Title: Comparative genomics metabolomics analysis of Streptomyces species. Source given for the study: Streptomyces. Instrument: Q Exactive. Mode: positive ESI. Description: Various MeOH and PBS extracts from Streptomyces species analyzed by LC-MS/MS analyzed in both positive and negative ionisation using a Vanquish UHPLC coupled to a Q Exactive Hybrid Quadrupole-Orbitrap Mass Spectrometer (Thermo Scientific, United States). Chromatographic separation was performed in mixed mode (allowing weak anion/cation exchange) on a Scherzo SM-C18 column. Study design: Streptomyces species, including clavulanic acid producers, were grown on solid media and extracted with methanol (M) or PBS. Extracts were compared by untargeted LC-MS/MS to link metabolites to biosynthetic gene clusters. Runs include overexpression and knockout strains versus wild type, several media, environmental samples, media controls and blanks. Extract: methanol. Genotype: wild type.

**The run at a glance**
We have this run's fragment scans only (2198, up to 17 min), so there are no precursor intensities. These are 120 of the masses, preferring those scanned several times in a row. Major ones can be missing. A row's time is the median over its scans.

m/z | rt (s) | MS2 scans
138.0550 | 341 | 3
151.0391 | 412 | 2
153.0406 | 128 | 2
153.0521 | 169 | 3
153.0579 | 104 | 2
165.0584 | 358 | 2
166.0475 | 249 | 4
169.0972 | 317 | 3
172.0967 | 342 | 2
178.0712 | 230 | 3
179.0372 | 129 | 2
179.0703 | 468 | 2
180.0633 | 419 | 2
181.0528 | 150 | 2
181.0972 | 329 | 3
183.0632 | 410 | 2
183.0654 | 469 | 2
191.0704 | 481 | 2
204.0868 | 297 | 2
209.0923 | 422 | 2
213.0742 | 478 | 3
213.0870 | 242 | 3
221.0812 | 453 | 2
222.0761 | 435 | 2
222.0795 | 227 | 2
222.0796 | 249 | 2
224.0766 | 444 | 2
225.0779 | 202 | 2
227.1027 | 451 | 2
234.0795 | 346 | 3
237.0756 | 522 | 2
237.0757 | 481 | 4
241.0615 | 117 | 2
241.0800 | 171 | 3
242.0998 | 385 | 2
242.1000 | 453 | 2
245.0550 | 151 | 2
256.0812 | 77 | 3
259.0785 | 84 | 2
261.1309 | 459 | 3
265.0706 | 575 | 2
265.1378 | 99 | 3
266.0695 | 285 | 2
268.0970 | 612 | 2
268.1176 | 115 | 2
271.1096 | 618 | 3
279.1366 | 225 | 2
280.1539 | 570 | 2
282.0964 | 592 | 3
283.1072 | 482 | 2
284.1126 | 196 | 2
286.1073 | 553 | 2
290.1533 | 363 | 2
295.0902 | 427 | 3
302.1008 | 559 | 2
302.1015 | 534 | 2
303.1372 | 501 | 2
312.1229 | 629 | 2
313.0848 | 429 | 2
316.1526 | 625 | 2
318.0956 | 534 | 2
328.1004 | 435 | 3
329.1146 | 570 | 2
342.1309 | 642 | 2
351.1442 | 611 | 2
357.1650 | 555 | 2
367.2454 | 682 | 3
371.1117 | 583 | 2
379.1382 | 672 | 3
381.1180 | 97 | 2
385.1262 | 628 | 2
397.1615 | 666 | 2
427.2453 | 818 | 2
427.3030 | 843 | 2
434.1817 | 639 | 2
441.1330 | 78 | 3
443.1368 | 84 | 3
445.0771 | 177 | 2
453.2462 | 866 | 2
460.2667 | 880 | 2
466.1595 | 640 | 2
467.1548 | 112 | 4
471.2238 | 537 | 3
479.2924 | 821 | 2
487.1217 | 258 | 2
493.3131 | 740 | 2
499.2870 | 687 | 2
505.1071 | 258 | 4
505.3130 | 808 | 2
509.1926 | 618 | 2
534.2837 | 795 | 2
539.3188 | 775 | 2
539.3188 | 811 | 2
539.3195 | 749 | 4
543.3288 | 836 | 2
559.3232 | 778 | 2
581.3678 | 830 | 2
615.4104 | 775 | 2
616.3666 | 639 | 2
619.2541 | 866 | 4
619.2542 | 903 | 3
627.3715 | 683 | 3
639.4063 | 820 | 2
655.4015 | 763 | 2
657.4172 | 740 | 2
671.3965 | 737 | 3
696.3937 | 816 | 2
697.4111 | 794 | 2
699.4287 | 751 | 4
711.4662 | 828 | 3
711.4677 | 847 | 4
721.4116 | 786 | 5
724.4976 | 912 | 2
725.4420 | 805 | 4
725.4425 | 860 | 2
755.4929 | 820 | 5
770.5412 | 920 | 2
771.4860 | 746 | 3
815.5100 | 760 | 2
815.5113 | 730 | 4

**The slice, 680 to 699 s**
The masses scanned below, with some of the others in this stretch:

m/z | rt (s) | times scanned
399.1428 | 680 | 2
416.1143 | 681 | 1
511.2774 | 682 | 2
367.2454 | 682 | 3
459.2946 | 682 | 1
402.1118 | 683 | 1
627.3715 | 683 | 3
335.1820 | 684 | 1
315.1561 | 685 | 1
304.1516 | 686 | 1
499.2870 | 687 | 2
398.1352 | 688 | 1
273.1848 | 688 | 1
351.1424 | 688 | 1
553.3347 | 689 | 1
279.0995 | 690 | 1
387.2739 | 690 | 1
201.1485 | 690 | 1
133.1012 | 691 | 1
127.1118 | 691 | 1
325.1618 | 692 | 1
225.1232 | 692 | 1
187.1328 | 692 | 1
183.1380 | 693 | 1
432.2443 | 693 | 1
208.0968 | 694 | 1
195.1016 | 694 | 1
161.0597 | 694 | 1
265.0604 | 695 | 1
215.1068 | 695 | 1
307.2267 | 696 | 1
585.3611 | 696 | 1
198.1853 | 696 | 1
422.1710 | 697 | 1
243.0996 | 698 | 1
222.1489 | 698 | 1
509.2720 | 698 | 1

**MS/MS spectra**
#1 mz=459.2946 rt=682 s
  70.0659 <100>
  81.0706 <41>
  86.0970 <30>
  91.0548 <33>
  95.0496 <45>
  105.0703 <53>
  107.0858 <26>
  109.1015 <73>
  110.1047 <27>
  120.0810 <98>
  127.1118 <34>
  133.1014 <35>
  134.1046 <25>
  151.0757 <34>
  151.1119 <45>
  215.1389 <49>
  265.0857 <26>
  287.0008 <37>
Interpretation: By mass alone: 151.1119 C10H15O+, 133.1014 C10H13+, 127.1118 C8H15O+, 120.0810 C8H10N+, 109.1015 C8H13+, 107.0858 C8H11+, 105.0703 C8H9+, 95.0496 C6H7O+, 91.0548 C7H7+, 86.0970 C5H12N+, 81.0706 C6H9+, 70.0659 C4H8N+. Commonly read as 120.0810 (phenylalanine immonium), 91.0548 (benzyl or tropylium), 86.0970 (leucine or isoleucine immonium), though other structures fit.

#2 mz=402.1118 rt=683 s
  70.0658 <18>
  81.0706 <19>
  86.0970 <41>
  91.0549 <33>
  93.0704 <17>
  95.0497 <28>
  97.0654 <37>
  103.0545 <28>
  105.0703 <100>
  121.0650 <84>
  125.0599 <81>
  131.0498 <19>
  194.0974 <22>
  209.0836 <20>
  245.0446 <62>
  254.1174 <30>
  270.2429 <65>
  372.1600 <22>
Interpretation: Ranked ion formulas (unconfirmed): C19H20N3O5S+, score 0.83. Top candidate: [M+H]+ of C19H19N3O5S. If C19H20N3O5S+: fragments: 254.1174 C16H16NO2+, 245.0446 C13H9O5+, 194.0974 C14H12N+, 131.0498 C9H7O+, 125.0599 C7H9O2+, 121.0650 C8H9O+, 105.0703 C8H9+, 103.0545 C8H7+, 97.0654 C6H9O+, 95.0497 C6H7O+, 93.0704 C7H9+, 91.0549 C7H7+, 86.0970 C5H12N+, 81.0706 C6H9+, 70.0658 C4H8N+.

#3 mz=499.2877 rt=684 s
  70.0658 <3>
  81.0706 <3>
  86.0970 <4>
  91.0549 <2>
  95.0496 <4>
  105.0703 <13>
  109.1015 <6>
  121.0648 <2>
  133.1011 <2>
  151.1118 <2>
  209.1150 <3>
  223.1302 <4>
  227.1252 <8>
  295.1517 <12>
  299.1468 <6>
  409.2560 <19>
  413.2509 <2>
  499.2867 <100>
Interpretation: By mass alone: 151.1118 C10H15O+, 133.1011 C10H13+, 121.0648 C8H9O+, 109.1015 C8H13+, 105.0703 C8H9+, 95.0496 C6H7O+, 91.0549 C7H7+, 86.0970 C5H12N+, 81.0706 C6H9+, 70.0658 C4H8N+. Commonly read as 86.0970 (leucine or isoleucine immonium), 70.0658 (proline immonium), though other structures fit.

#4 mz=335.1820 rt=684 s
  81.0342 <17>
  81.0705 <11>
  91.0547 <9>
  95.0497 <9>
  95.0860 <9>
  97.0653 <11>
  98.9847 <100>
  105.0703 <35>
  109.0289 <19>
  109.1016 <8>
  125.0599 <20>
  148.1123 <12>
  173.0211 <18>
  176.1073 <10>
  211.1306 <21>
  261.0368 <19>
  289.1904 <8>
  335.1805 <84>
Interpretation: By mass alone: 125.0599 C7H9O2+, 109.1016 C8H13+, 109.0289 C6H5O2+, 105.0703 C8H9+, 97.0653 C6H9O+, 95.0860 C7H11+, 95.0497 C6H7O+, 91.0547 C7H7+, 81.0705 C6H9+, 81.0342 C5H5O+.

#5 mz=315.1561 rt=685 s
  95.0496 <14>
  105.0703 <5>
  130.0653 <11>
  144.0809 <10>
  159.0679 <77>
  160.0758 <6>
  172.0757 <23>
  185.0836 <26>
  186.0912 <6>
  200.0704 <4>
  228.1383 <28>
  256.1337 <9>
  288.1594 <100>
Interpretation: Tentative composition C17H24NaO4+. Another ion of the same compound would help confirm this. Some main peaks are unassigned, so the spectrum may be mixed.

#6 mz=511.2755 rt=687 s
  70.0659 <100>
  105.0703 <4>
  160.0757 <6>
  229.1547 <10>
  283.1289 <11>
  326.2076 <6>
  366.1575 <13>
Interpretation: Ion C24H39N4O8+, likely [M+H]+ of C24H38N4O8; structure open.
Assigned peaks: 70.0659 C4H8N+; 105.0703 C8H9+; 160.0757 C10H10NO+; 229.1547 C11H21N2O3+; 283.1289 C13H19N2O5+; 326.2076 C16H28N3O4+; 366.1575 C21H22N2O4+•

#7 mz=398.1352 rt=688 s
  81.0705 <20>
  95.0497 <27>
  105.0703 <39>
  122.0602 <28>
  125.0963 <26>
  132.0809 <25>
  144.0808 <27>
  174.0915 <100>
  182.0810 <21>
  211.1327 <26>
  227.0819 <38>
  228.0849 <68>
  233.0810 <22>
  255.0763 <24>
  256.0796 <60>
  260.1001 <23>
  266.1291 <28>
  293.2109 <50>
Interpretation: By mass alone: 144.0808 C10H10N+, 132.0809 C9H10N+, 125.0963 C8H13O+, 122.0602 C7H8NO+, 105.0703 C8H9+, 95.0497 C6H7O+, 81.0705 C6H9+.

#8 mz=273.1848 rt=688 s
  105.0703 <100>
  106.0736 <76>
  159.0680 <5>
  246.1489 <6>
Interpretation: Ion C18H25O2+, likely [M+H]+ of C18H24O2; structure open.
Assigned peaks: 105.0703 C8H9+

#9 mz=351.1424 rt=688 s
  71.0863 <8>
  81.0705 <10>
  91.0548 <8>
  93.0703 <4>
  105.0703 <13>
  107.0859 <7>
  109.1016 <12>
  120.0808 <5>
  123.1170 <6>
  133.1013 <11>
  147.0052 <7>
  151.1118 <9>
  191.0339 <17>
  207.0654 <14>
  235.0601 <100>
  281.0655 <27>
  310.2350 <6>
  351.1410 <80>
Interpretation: By mass alone: 151.1118 C10H15O+, 133.1013 C10H13+, 123.1170 C9H15+, 109.1016 C8H13+, 107.0859 C8H11+, 105.0703 C8H9+, 91.0548 C7H7+, 81.0705 C6H9+, 71.0863 C5H11+.

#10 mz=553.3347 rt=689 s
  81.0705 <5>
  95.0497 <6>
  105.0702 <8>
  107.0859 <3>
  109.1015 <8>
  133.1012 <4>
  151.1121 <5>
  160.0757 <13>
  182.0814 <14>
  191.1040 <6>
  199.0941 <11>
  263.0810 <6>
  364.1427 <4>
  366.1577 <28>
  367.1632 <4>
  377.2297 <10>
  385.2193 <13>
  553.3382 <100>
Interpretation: By mass alone: 160.0757 C10H10NO+, 151.1121 C10H15O+, 133.1012 C10H13+, 109.1015 C8H13+, 107.0859 C8H11+, 105.0702 C8H9+, 95.0497 C6H7O+, 81.0705 C6H9+.

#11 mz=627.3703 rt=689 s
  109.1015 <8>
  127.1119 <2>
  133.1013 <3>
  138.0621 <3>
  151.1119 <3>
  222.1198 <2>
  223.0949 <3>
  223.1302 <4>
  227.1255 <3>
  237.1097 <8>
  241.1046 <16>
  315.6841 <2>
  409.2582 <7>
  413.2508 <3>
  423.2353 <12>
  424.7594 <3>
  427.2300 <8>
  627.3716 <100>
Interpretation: By mass alone: 151.1119 C10H15O+, 133.1013 C10H13+, 127.1119 C8H15O+, 109.1015 C8H13+.

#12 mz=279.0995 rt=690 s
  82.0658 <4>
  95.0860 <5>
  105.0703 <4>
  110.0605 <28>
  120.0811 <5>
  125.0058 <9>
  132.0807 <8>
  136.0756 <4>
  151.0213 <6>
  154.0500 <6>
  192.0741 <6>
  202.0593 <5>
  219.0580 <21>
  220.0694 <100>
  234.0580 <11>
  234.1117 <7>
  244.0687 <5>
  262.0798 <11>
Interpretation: By mass alone: 154.0500 C7H8NO3+, 132.0807 C9H10N+, 120.0811 C8H10N+, 110.0605 C6H8NO+.

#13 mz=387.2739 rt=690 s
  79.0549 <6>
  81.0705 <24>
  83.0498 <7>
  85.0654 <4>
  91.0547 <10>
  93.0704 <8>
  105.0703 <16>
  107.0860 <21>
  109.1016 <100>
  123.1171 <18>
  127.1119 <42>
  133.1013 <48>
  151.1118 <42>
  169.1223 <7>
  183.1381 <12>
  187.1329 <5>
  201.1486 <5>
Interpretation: Tentative composition C21H39O6+.
Assigned peaks: 79.0549 C6H7+; 81.0705 C6H9+; 83.0498 C5H7O+; 85.0654 C5H9O+; 91.0547 C7H7+; 93.0704 C7H9+; 105.0703 C8H9+; 107.0860 C8H11+; 109.1016 C8H13+; 123.1171 C9H15+; 127.1119 C8H15O+; 133.1013 C10H13+; 151.1118 C10H15O+; 169.1223 C10H17O2+; 183.1381 C11H19O2+; 187.1329 C10H19O3+; 201.1486 C11H21O3+

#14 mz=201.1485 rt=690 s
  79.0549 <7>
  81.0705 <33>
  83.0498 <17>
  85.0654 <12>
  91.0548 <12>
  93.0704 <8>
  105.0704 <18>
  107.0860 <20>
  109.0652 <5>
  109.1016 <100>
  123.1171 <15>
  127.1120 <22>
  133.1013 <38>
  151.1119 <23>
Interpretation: Composition C11H21O3+; not identified further.
Assigned peaks: 79.0549 C6H7+; 81.0705 C6H9+; 83.0498 C5H7O+; 85.0654 C5H9O+; 91.0548 C7H7+; 93.0704 C7H9+; 105.0704 C8H9+; 107.0860 C8H11+; 109.0652 C7H9O+; 109.1016 C8H13+ (loss of C3H8O3); 123.1171 C9H15+ (loss of C2H6O3); 127.1120 C8H15O+ (loss of C3H6O2); 133.1013 C10H13+; 151.1119 C10H15O+

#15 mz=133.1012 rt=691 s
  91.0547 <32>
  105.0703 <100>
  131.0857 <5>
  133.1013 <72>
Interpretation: Composition C10H13+; not identified further.
Assigned peaks: 91.0547 C7H7+ (loss of C3H6); 105.0703 C8H9+ (loss of C2H4); 133.1013 C10H13+ (precursor)

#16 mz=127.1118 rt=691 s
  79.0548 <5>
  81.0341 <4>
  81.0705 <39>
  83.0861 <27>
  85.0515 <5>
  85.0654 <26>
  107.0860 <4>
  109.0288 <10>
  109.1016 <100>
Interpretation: Composition C8H15O+; not identified further. Likely class: Organooxygen compounds.
Assigned peaks: 79.0548 C6H7+; 81.0705 C6H9+ (loss of C2H6O); 83.0861 C6H11+ (loss of C2H4O); 85.0654 C5H9O+ (loss of C3H6); 109.1016 C8H13+ (loss of H2O)

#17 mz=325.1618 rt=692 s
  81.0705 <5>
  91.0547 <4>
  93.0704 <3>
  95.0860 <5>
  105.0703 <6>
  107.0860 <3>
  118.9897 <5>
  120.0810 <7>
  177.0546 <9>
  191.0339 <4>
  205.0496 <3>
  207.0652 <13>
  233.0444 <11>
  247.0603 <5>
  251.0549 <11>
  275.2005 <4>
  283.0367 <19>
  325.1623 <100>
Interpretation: By mass alone: 120.0810 C8H10N+, 107.0860 C8H11+, 105.0703 C8H9+, 95.0860 C7H11+, 93.0704 C7H9+, 91.0547 C7H7+, 81.0705 C6H9+. Commonly read as 120.0810 (phenylalanine immonium), 91.0547 (benzyl or tropylium), though other structures fit.

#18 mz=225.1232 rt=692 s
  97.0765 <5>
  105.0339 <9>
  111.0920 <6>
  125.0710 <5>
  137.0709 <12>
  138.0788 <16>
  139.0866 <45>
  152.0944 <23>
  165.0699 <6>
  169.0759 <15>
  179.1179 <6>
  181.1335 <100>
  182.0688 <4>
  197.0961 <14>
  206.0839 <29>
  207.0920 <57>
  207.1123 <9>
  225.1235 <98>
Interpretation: Ion C11H17N2O3+, likely [M+H]+ of C11H16N2O3; structure open.
Assigned peaks: 97.0765 C5H9N2+; 105.0339 C7H5O+; 111.0920 C6H11N2+; 125.0710 C6H9N2O+; 137.0709 C7H9N2O+ (loss of C4H8O2); 138.0788 C7H10N2O+•; 139.0866 C7H11N2O+ (loss of C4H6O2); 152.0944 C8H12N2O+•; 179.1179 C10H15N2O+ (loss of CH2O2); 181.1335 C10H17N2O+ (loss of CO2); 225.1235 C11H17N2O3+ (precursor)

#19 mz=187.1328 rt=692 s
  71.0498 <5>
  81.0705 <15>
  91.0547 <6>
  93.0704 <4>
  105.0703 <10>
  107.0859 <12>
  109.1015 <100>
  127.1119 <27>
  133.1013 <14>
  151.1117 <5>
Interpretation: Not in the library, but it fragments like 3-hydroxy-8-undecenoic acid (CCC=CCCCCC(O)CC(=O)O) offset by -14.0157 = -CH2. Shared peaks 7, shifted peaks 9. Ion C10H19O3+, neutral C10H18O3. Probably one CH2 fewer (demethylated form or lower homolog); the site is not known. The formula is firmer than the structure.
Assigned peaks: 71.0498 C4H7O+; 81.0705 C6H9+; 91.0547 C7H7+; 93.0704 C7H9+; 105.0703 C8H9+; 107.0859 C8H11+; 109.1015 C8H13+ (loss of C2H6O3); 127.1119 C8H15O+ (loss of C2H4O2); 133.1013 C10H13+ (loss of 3 H2O); 151.1117 C10H15O+ (loss of 2 H2O)

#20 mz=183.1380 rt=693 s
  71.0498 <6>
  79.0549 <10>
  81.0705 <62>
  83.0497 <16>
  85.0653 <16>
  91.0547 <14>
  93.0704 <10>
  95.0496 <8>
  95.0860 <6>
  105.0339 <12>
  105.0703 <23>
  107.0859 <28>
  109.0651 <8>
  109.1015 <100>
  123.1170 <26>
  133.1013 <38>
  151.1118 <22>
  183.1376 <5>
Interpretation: Level 3: related to the [M+H-H2O]+ ion of 3-hydroxy-4-decenoic acid, CCCCCC=CC(O)CC(=O)O, with +CH2 (+14.0157 Da). 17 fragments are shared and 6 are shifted. That gives C11H19O2+. Reads as one more CH2 (methylated form or homolog). The link is tentative.
Assigned peaks: 71.0498 C4H7O+; 79.0549 C6H7+; 81.0705 C6H9+; 83.0497 C5H7O+; 85.0653 C5H9O+ (loss of C6H10O); 91.0547 C7H7+; 93.0704 C7H9+ (loss of C4H10O2); 95.0496 C6H7O+ (loss of C5H12O); 95.0860 C7H11+ (loss of C4H8O2); 105.0703 C8H9+; 107.0859 C8H11+ (loss of C3H8O2); 109.0651 C7H9O+ (loss of C4H10O); 109.1015 C8H13+ (loss of C3H6O2); 123.1170 C9H15+ (loss of C2H4O2); 133.1013 C10H13+; 151.1118 C10H15O+ (loss of CH4O); 183.1376 C11H19O2+ (precursor)

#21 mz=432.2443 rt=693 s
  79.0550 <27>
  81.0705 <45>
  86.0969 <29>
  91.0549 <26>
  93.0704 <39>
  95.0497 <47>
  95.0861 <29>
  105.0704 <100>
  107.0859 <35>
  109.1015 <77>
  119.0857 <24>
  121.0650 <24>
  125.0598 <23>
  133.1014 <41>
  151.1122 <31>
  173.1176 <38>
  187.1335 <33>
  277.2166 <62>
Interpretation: By mass alone: 173.1176 C9H17O3+, 151.1122 C10H15O+, 133.1014 C10H13+, 125.0598 C7H9O2+, 121.0650 C8H9O+, 119.0857 C9H11+, 109.1015 C8H13+, 107.0859 C8H11+, 105.0704 C8H9+, 95.0861 C7H11+, 95.0497 C6H7O+, 93.0704 C7H9+, 91.0549 C7H7+, 86.0969 C5H12N+, 81.0705 C6H9+, 79.0550 C6H7+. Commonly read as 91.0549 (benzyl or tropylium), 86.0969 (leucine or isoleucine immonium), though other structures fit.

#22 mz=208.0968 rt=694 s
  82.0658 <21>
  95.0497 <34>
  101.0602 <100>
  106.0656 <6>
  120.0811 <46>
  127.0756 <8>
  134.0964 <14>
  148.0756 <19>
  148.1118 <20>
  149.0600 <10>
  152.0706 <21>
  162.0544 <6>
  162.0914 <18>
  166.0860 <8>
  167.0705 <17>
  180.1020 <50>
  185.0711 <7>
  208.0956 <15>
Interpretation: Composition C11H14NO3+; not identified further.
Assigned peaks: 82.0658 C5H8N+; 95.0497 C6H7O+; 101.0602 C5H9O2+; 106.0656 C7H8N+; 120.0811 C8H10N+ (loss of C3H4O3); 127.0756 C7H11O2+ (loss of C4H3NO); 134.0964 C9H12N+ (loss of C2H2O3); 148.0756 C9H10NO+ (loss of C2H4O2); 149.0600 C9H9O2+ (loss of C2H5NO); 152.0706 C8H10NO2+ (loss of C3H4O); 162.0544 C9H8NO2+ (loss of C2H6O); 162.0914 C10H12NO+ (loss of CH2O2); 166.0860 C9H12NO2+ (loss of C2H2O); 167.0705 C9H11O3+ (loss of C2H3N); 180.1020 C10H14NO2+ (loss of CO); 208.0956 C11H14NO3+ (precursor)

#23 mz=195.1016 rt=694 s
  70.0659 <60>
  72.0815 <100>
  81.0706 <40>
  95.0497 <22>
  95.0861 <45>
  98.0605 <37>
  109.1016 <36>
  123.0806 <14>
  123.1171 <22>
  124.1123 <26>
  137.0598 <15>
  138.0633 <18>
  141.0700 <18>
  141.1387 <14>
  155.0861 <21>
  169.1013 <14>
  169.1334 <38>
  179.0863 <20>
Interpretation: Precursor loses 3 H2O to 141.0700, C3H2O3 to 109.1016. By mass alone: 123.1171 C9H15+, 123.0806 C8H11O+, 109.1016 C8H13+, 95.0861 C7H11+, 95.0497 C6H7O+, 81.0706 C6H9+, 72.0815 C4H10N+, 70.0659 C4H8N+. Commonly read as 70.0659 (proline immonium), though other structures fit.

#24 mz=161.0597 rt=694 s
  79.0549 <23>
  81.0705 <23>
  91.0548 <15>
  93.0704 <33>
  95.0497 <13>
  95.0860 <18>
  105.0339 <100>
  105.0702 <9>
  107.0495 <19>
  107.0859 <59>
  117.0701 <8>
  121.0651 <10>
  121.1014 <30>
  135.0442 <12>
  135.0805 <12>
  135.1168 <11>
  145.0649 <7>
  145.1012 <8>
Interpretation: Composition C10H9O2+; not identified further.
Assigned peaks: 79.0549 C6H7+ (loss of C4H2O2); 91.0548 C7H7+ (loss of C3H2O2); 95.0497 C6H7O+ (loss of C4H2O); 105.0339 C7H5O+ (loss of C3H4O); 105.0702 C8H9+ (loss of C2O2); 107.0495 C7H7O+ (loss of C3H2O); 117.0701 C9H9+ (loss of CO2); 135.0442 C8H7O2+ (loss of C2H2)

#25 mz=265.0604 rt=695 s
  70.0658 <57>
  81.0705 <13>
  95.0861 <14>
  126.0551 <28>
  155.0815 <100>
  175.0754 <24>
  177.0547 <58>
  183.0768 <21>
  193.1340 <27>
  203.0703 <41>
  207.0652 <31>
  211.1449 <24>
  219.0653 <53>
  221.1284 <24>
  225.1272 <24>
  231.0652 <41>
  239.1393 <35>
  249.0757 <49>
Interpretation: By mass alone: 155.0815 C7H11N2O2+, 126.0551 C6H8NO2+, 81.0705 C6H9+, 70.0658 C4H8N+. Commonly read as 70.0658 (proline immonium), though other structures fit.

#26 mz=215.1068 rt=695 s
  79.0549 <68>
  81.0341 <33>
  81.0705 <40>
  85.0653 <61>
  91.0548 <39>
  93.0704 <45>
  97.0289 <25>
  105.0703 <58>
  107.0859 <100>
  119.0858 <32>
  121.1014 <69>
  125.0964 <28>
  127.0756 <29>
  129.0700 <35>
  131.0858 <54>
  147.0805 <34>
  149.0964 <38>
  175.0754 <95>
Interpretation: Tentative composition C14H15O2+.
Assigned peaks: 79.0549 C6H7+; 81.0341 C5H5O+; 81.0705 C6H9+; 85.0653 C5H9O+; 91.0548 C7H7+; 93.0704 C7H9+; 97.0289 C5H5O2+; 105.0703 C8H9+; 107.0859 C8H11+; 119.0858 C9H11+ (loss of C5H4O2); 127.0756 C7H11O2+ (loss of C7H4); 129.0700 C10H9+ (loss of C4H6O2); 131.0858 C10H11+ (loss of C4H4O2); 147.0805 C10H11O+ (loss of C4H4O); 149.0964 C10H13O+ (loss of C4H2O); 175.0754 C11H11O2+ (loss of C3H4)

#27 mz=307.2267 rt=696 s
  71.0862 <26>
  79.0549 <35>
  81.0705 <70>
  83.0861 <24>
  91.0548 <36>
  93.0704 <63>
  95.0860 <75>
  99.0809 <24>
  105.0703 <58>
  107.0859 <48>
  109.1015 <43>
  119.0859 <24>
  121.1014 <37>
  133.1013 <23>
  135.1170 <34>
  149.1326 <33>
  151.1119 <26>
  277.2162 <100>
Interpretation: A weak lead: MG 16:3, C19H32O4, [M+H-H2O]+.
Assigned peaks: 71.0862 C5H11+; 79.0549 C6H7+; 81.0705 C6H9+; 83.0861 C6H11+; 91.0548 C7H7+; 93.0704 C7H9+; 95.0860 C7H11+; 99.0809 C6H11O+; 105.0703 C8H9+; 107.0859 C8H11+; 109.1015 C8H13+; 119.0859 C9H11+; 121.1014 C9H13+; 133.1013 C10H13+; 135.1170 C10H15+; 149.1326 C11H17+; 151.1119 C10H15O+; 277.2162 C18H29O2+ (loss of CH2O)

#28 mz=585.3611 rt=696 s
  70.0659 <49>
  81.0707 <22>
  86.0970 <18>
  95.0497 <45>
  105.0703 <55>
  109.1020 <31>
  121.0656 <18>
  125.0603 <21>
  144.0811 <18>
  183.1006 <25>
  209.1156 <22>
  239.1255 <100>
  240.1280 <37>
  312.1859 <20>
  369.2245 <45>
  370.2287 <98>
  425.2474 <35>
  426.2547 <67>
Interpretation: By mass alone: 144.0811 C10H10N+, 125.0603 C7H9O2+, 121.0656 C8H9O+, 109.1020 C8H13+, 105.0703 C8H9+, 95.0497 C6H7O+, 86.0970 C5H12N+. Commonly read as 86.0970 (leucine or isoleucine immonium), though other structures fit.

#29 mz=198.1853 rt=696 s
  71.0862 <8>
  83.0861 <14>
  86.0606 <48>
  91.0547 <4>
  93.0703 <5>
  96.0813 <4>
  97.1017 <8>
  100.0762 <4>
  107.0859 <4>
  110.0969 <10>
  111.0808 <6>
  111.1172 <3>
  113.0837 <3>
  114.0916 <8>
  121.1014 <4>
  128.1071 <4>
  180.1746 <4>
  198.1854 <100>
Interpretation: Ion C12H24NO+, likely [M+H]+ of C12H23NO; structure open.
Assigned peaks: 71.0862 C5H11+; 83.0861 C6H11+; 86.0606 C4H8NO+; 91.0547 C7H7+; 93.0703 C7H9+; 96.0813 C6H10N+; 97.1017 C7H13+; 100.0762 C5H10NO+ (loss of C7H14); 107.0859 C8H11+; 110.0969 C7H12N+ (loss of C5H12O); 111.0808 C7H11O+ (loss of C5H13N); 111.1172 C8H15+ (loss of C4H9NO); 114.0916 C6H12NO+ (loss of C6H12); 121.1014 C9H13+; 128.1071 C7H14NO+ (loss of C5H10); 180.1746 C12H22N+ (loss of H2O); 198.1854 C12H24NO+ (precursor)

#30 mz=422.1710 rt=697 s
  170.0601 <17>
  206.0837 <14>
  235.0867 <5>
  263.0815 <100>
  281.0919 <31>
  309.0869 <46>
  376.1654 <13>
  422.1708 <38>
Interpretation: Ion C23H24N3O5+, likely [M+H]+ of C23H23N3O5; structure open.
Assigned peaks: 170.0601 C11H8NO+; 206.0837 C14H10N2+•; 235.0867 C15H11N2O+; 263.0815 C16H11N2O2+; 281.0919 C16H13N2O3+; 309.0869 C17H13N2O4+; 376.1654 C22H22N3O3+ (loss of CH2O2); 422.1708 C23H24N3O5+ (precursor)

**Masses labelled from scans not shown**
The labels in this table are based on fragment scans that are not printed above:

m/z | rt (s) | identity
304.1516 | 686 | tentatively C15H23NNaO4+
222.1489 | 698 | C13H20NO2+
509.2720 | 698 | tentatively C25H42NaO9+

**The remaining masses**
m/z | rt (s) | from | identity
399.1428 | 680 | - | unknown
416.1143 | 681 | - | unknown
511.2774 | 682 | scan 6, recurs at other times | probably C24H38N4O8 [M+H]+ (perhaps background, or a peak's tail)
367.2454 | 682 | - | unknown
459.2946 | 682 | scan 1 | unknown
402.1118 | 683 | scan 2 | unknown
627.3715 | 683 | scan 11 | unknown
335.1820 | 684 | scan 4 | unknown
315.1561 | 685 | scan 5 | tentatively C17H24NaO4+ (the spectrum may be mixed)
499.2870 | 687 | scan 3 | unknown
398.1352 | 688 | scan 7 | unknown
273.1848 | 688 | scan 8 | probably C18H24O2 [M+H]+
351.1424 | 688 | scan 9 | unknown
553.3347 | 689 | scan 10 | unknown
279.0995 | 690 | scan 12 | unknown
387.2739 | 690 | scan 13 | tentatively C21H39O6+
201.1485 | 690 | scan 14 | C11H21O3+
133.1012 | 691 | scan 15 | C10H13+
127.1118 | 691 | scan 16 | C8H15O+
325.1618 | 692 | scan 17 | unknown
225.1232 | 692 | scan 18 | probably C11H16N2O3 [M+H]+
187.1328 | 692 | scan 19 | C10H19O3+
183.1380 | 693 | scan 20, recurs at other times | C11H19O2+ (perhaps background, or a peak's tail)
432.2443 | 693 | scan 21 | unknown
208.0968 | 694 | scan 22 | C11H14NO3+
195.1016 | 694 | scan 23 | unknown
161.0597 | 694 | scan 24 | C10H9O2+
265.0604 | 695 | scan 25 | unknown
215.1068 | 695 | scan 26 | tentatively C14H15O2+
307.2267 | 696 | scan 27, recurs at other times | tentatively MG 16:3, C19H32O4 [M+H-H2O]+ (perhaps background, or a peak's tail)
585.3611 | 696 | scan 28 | unknown
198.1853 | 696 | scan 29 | probably C12H23NO [M+H]+
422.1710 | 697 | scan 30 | probably C23H23N3O5 [M+H]+
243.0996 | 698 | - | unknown